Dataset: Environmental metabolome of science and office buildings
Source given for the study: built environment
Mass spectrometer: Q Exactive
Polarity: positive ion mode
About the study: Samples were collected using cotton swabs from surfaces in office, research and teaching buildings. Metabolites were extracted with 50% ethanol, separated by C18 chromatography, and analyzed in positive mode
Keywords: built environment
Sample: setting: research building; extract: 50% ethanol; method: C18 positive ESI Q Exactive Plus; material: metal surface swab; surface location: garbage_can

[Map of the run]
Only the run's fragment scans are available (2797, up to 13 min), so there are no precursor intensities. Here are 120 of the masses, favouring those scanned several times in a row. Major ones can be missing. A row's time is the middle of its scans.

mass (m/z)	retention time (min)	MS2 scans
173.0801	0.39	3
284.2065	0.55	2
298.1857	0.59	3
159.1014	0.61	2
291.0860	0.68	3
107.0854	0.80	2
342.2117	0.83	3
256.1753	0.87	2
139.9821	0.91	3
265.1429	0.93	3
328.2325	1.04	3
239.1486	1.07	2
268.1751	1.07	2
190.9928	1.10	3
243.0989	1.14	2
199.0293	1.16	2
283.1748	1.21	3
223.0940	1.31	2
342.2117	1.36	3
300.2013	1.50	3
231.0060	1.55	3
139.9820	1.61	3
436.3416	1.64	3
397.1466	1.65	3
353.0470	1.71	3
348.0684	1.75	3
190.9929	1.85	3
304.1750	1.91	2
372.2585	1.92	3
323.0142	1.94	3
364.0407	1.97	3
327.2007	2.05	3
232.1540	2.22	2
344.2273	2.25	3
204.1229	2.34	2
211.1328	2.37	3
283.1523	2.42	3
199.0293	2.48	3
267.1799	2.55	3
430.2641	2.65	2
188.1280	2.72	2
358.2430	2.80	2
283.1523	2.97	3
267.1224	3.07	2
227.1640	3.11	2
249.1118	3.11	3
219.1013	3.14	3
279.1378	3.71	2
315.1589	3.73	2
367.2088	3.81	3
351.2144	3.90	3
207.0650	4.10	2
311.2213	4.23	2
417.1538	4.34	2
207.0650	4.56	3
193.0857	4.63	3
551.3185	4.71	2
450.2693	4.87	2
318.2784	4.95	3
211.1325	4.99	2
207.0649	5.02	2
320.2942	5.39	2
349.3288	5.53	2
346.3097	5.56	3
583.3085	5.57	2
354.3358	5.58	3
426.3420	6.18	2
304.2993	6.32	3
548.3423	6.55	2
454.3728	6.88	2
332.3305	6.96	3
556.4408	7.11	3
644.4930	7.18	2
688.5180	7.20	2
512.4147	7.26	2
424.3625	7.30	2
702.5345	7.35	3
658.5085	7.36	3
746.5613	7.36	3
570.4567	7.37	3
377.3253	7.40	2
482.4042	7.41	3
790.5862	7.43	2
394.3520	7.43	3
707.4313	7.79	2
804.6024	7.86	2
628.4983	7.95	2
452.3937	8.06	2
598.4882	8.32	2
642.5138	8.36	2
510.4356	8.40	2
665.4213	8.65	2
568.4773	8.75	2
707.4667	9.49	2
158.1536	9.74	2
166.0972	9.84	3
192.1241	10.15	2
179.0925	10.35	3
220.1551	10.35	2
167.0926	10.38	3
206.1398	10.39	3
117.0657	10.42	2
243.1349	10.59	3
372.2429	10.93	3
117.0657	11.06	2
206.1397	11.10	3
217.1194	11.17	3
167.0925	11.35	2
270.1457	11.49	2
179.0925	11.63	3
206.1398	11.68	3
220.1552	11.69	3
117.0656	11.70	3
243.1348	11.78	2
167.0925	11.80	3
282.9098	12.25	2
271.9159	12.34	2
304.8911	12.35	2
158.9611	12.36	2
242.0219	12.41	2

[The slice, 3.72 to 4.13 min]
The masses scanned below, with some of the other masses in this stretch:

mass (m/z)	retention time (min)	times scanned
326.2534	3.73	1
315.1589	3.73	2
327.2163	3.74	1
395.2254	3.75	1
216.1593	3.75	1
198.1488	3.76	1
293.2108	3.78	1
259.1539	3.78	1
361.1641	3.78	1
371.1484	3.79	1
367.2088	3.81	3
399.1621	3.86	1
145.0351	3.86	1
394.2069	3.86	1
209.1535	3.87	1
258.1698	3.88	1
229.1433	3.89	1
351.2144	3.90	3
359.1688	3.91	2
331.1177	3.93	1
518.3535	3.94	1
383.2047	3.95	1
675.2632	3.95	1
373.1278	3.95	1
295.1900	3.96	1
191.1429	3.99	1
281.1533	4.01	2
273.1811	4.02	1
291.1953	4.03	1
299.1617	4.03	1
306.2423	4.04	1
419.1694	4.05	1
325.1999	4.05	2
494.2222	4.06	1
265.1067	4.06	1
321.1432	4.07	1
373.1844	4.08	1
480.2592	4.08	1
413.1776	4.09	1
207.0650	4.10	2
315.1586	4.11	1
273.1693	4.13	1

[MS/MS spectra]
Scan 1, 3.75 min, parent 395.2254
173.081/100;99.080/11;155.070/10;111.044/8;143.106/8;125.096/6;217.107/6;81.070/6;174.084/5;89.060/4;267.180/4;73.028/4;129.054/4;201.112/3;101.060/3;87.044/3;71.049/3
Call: By mass alone: 173.081 C8H13O4+, 155.070 C8H11O3+, 143.106 C8H15O2+, 111.044 C6H7O2+, 99.080 C6H11O+. No formula scored well. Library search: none.

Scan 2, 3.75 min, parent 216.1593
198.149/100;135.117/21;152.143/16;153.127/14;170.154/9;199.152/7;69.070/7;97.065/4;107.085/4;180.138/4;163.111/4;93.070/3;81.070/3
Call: Likely formula C11H21NO3 ([M+H]+, ion C11H22NO3+).
Structure candidates for C11H21NO3 [M+H]+, most likely first: 11-amino-11-oxoundecanoic acid, NC(=O)CCCCCCCCCC(=O)O (in silico) 0.19; 11-amino-2-oxoundecanoic acid, NCCCCCCCCCC(=O)C(=O)O 0.03; not listed 0.78

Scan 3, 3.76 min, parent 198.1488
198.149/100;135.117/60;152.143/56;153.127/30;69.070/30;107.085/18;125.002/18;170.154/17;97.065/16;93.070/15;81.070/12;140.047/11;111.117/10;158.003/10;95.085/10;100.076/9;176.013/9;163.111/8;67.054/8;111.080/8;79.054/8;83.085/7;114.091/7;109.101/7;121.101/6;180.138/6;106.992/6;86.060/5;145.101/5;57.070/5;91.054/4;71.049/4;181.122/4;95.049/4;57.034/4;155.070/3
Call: Appears at about the same time as scan 2, and together they fit one molecule, C11H21NO3, as [M+H]+ there and [M+H-H2O]+ here. So this ion is probably C11H20NO2+.

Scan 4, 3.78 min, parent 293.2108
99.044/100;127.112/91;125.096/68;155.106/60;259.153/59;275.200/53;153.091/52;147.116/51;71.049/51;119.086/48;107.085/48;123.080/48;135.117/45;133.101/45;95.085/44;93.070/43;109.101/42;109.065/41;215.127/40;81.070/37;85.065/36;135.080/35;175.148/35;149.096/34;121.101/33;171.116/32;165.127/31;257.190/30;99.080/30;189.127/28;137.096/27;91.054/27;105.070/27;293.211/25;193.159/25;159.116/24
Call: The ion is C18H29O3+.

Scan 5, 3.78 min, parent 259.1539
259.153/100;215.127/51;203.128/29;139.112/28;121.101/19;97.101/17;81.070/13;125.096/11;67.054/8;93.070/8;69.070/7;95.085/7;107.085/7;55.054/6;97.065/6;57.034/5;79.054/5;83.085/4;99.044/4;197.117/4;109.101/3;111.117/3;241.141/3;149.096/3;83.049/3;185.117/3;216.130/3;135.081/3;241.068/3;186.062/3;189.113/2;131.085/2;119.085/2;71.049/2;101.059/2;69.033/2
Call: Ion formula probably C13H23O5+.

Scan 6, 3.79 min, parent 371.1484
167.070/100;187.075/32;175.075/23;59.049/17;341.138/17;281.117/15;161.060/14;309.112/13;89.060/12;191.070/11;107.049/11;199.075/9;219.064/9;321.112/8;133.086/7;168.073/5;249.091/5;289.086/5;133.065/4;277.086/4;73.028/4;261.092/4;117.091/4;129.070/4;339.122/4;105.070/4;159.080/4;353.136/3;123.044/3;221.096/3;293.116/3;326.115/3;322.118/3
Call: Ion formula probably C21H23O6+.

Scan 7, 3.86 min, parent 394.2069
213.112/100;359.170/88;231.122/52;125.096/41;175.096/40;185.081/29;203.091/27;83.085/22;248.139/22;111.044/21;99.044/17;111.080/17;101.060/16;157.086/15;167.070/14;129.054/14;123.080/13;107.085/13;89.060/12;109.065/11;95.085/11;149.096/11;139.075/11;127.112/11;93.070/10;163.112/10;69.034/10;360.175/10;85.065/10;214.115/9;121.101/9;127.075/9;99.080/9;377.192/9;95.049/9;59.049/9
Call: Likely formula C17H28O9 ([M+NH4]+, ion C17H32NO9+).

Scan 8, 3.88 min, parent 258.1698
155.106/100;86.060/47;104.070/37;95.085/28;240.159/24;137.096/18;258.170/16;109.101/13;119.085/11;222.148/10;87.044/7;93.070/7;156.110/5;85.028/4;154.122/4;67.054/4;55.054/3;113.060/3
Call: Peaks explained: 155.106 C9H15O2+, 86.060 C4H8NO+. Likely formula C13H23NO4 ([M+H]+, ion C13H24NO4+).

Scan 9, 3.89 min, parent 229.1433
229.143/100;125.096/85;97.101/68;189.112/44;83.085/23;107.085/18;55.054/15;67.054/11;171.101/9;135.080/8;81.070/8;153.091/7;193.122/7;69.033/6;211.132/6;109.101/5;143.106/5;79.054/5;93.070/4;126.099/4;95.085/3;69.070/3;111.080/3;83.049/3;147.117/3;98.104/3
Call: The ion is C12H21O4+.
Structure candidates for C12H20O4 [M+H]+, most likely first: 1,5-dioxacyclotetradecane-6,14-dione, O=C1CCCCCCCC(=O)OCCCO1 0.38; 2-methyl-1,4-dioxacyclotridecane-5,13-dione, CC1COC(=O)CCCCCCCC(=O)O1 0.12; not listed 0.50

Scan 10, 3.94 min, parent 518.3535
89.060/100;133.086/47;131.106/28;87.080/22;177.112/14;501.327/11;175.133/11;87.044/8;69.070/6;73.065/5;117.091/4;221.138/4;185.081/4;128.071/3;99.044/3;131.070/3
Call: Likely formula C23H48O11 ([M+NH4]+, ion C23H52NO11+).
Structure candidates for C23H48O11 [M+NH4]+, most likely first: CCCOCCOCCOCCOCCOCCOCCOCCOCCOCCOCCO 0.22; CC(C)OCCOCCOCCOCCOCCOCCOCCOCCOCCOCCO 0.18; not listed 0.60

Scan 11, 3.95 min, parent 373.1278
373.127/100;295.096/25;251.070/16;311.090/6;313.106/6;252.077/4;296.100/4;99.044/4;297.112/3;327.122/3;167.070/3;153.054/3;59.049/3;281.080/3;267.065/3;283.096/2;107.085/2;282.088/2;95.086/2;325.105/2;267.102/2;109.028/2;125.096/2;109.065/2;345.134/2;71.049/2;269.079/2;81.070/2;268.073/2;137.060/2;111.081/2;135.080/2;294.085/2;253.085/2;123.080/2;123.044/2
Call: Peaks explained: 311.090 C18H15O5+, 295.096 C18H15O4+, 251.070 C16H11O3+. The ion is C20H21O7+.

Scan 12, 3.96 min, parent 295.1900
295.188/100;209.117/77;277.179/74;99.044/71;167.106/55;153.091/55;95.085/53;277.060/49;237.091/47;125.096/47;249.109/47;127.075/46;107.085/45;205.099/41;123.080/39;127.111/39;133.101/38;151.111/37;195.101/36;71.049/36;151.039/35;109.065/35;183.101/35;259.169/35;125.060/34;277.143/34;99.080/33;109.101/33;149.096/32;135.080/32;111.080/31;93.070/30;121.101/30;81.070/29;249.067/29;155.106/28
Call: The ion is C17H27O4+.

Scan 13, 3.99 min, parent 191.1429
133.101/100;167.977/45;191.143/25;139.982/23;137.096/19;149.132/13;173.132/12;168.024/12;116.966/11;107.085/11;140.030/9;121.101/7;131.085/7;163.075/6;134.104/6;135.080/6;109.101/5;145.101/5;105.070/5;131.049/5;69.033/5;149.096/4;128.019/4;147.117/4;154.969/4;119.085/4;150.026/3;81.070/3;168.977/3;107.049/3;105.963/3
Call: Assigned product ions: 173.132 C13H17+, 149.132 C11H17+, 137.096 C9H13O+, 133.101 C10H13+, 121.101 C9H13+, 107.085 C8H11+. The ion is C13H19O+.

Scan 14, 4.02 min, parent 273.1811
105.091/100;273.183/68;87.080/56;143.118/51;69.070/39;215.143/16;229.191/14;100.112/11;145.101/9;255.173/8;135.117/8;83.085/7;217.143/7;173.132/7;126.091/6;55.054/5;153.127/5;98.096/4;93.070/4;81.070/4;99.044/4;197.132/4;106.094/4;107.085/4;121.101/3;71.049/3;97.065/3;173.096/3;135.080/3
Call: Mass differences fit CO2 to 229.191. By mass alone: 143.118 C7H15N2O+, 105.091 C5H13O2+, 100.112 C6H14N+, 87.080 C5H11O+, 69.070 C5H9+. Candidate ion formulas, none certain: C13H25N2O4+, score 0.77. Top candidate: [M+H]+ of C13H24N2O4. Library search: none.

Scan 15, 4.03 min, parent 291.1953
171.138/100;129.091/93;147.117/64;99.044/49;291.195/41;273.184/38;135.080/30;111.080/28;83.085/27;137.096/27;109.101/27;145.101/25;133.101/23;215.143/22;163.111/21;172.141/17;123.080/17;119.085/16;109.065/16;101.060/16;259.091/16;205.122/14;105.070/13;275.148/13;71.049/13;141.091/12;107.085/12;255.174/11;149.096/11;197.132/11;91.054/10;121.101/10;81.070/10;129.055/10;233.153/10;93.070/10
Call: Assigned ions: 273.184 C18H25O2+, 171.138 C10H19O2+, 147.117 C11H15+, 135.080 C9H11O+, 129.091 C7H13O2+, 99.044 C5H7O2+. The ion is C18H27O3+.

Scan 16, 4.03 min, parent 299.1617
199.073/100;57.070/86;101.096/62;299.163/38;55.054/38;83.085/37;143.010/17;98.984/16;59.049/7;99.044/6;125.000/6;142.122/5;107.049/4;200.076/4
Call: Assigned product ions: 199.073 C6H16O5P+, 101.096 C6H13O+, 57.070 C4H9+, 55.054 C4H7+. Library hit: Bis(2-butoxyethyl) hydrogen phosphate; C12H27O6P; [M+H]+; CCCCOCCOP(=O)(O)OCCOCCCC.

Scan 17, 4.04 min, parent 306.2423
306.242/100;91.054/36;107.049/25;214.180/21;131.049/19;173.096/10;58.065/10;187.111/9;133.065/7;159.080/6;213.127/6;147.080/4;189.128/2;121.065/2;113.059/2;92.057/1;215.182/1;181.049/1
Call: Peaks explained: 214.180 C12H24NO2+, 133.065 C9H9O+, 131.049 C9H7O+, 107.049 C7H7O+, 91.054 C7H7+, 58.065 C3H8N+. Likely formula C19H32NO2 ([M]+, ion C19H32NO2+).
Structure candidates for C19H32NO2 [M]+, most likely first: C[N+](C)(CCCCCCCCCC(=O)O)Cc1ccccc1 (in silico) 0.14; not listed 0.86

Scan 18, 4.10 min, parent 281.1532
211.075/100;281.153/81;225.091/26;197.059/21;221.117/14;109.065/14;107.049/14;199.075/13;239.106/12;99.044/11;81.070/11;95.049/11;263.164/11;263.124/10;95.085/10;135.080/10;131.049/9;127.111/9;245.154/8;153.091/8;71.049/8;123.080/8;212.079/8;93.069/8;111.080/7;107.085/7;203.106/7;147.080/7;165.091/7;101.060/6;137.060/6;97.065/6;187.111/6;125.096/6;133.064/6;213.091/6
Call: Likely formula C19H20O2 ([M+H]+, ion C19H21O2+).
Structure candidates for C19H20O2 [M+H]+, most likely first: Oc1ccc2cc1Oc1ccc(cc1)CCCC=CCC2 0.37; CC1(C2CC2)c2cc(ccc2O)CCc2ccc(O)c1c2 0.04; not listed 0.59

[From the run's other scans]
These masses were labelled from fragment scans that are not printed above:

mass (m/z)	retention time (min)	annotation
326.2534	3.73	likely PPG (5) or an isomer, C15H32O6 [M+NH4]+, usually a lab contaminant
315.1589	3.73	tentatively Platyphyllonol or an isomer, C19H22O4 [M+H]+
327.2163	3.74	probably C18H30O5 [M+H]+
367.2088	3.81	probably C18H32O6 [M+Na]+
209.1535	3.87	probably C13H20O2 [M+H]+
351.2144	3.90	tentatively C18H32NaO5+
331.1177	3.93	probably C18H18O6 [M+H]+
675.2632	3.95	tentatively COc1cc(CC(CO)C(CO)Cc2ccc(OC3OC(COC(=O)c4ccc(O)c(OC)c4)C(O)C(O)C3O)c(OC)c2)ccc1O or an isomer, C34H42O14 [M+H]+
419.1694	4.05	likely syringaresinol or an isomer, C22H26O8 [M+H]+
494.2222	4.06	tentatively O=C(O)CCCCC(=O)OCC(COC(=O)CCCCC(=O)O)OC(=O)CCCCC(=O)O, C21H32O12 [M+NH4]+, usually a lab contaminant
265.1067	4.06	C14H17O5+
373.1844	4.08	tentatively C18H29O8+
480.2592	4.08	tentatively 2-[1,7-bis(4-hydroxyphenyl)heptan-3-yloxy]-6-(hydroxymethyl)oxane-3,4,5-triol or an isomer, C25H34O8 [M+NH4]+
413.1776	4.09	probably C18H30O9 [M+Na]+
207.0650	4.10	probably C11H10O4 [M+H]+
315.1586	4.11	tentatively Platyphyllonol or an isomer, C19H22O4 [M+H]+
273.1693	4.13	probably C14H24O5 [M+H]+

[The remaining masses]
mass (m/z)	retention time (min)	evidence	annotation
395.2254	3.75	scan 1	unassigned
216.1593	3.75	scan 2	probably C11H21NO3 [M+H]+
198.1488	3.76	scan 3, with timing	probably [M+H-H2O]+ of the molecule that gives 216.1593 (C11H21NO3)
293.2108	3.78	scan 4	C18H29O3+
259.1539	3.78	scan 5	tentatively C13H23O5+
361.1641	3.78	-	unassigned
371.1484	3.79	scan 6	tentatively C21H23O6+
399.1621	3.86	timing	probably [M+Na]+ of the molecule that gives 394.2069 (C17H28O9)
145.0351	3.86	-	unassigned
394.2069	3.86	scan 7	probably C17H28O9 [M+NH4]+
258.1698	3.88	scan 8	probably C13H23NO4 [M+H]+
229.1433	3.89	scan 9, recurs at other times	C12H21O4+ (perhaps background, or a peak's tail)
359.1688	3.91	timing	probably [M+H-H2O]+ of the molecule that gives 394.2069 (C17H28O9)
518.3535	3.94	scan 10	probably C23H48O11 [M+NH4]+
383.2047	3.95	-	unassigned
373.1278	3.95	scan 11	C20H21O7+
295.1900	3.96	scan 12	C17H27O4+
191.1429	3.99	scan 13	C13H19O+
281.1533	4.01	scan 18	probably C19H20O2 [M+H]+
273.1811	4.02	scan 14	unassigned
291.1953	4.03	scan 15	C18H27O3+
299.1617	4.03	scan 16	putatively Bis(2-butoxyethyl) hydrogen phosphate, C12H27O6P [M+H]+, usually a lab contaminant
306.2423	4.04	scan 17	probably C19H32NO2 [M]+
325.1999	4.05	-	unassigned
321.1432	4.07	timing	probably [M+Na]+ of the molecule that gives 299.1617 (putatively Bis(2-butoxyethyl) hydrogen phosphate), usually a lab contaminant

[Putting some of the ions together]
- At 3.75 min, 2 masses probably come from one molecule, C11H21NO3: 216.1593 [M+H]+ and 198.1488 [M+H-H2O]+.
- At 3.86 min, 3 masses probably come from one molecule, C17H28O9: 394.2069 [M+NH4]+, 399.1621 [M+Na]+ and 359.1688 [M+H-H2O]+.
- At 4.03 min, 2 masses probably come from one molecule, putatively Bis(2-butoxyethyl) hydrogen phosphate (C12H27O6P), usually a lab contaminant: 299.1617 [M+H]+ and 321.1432 [M+Na]+.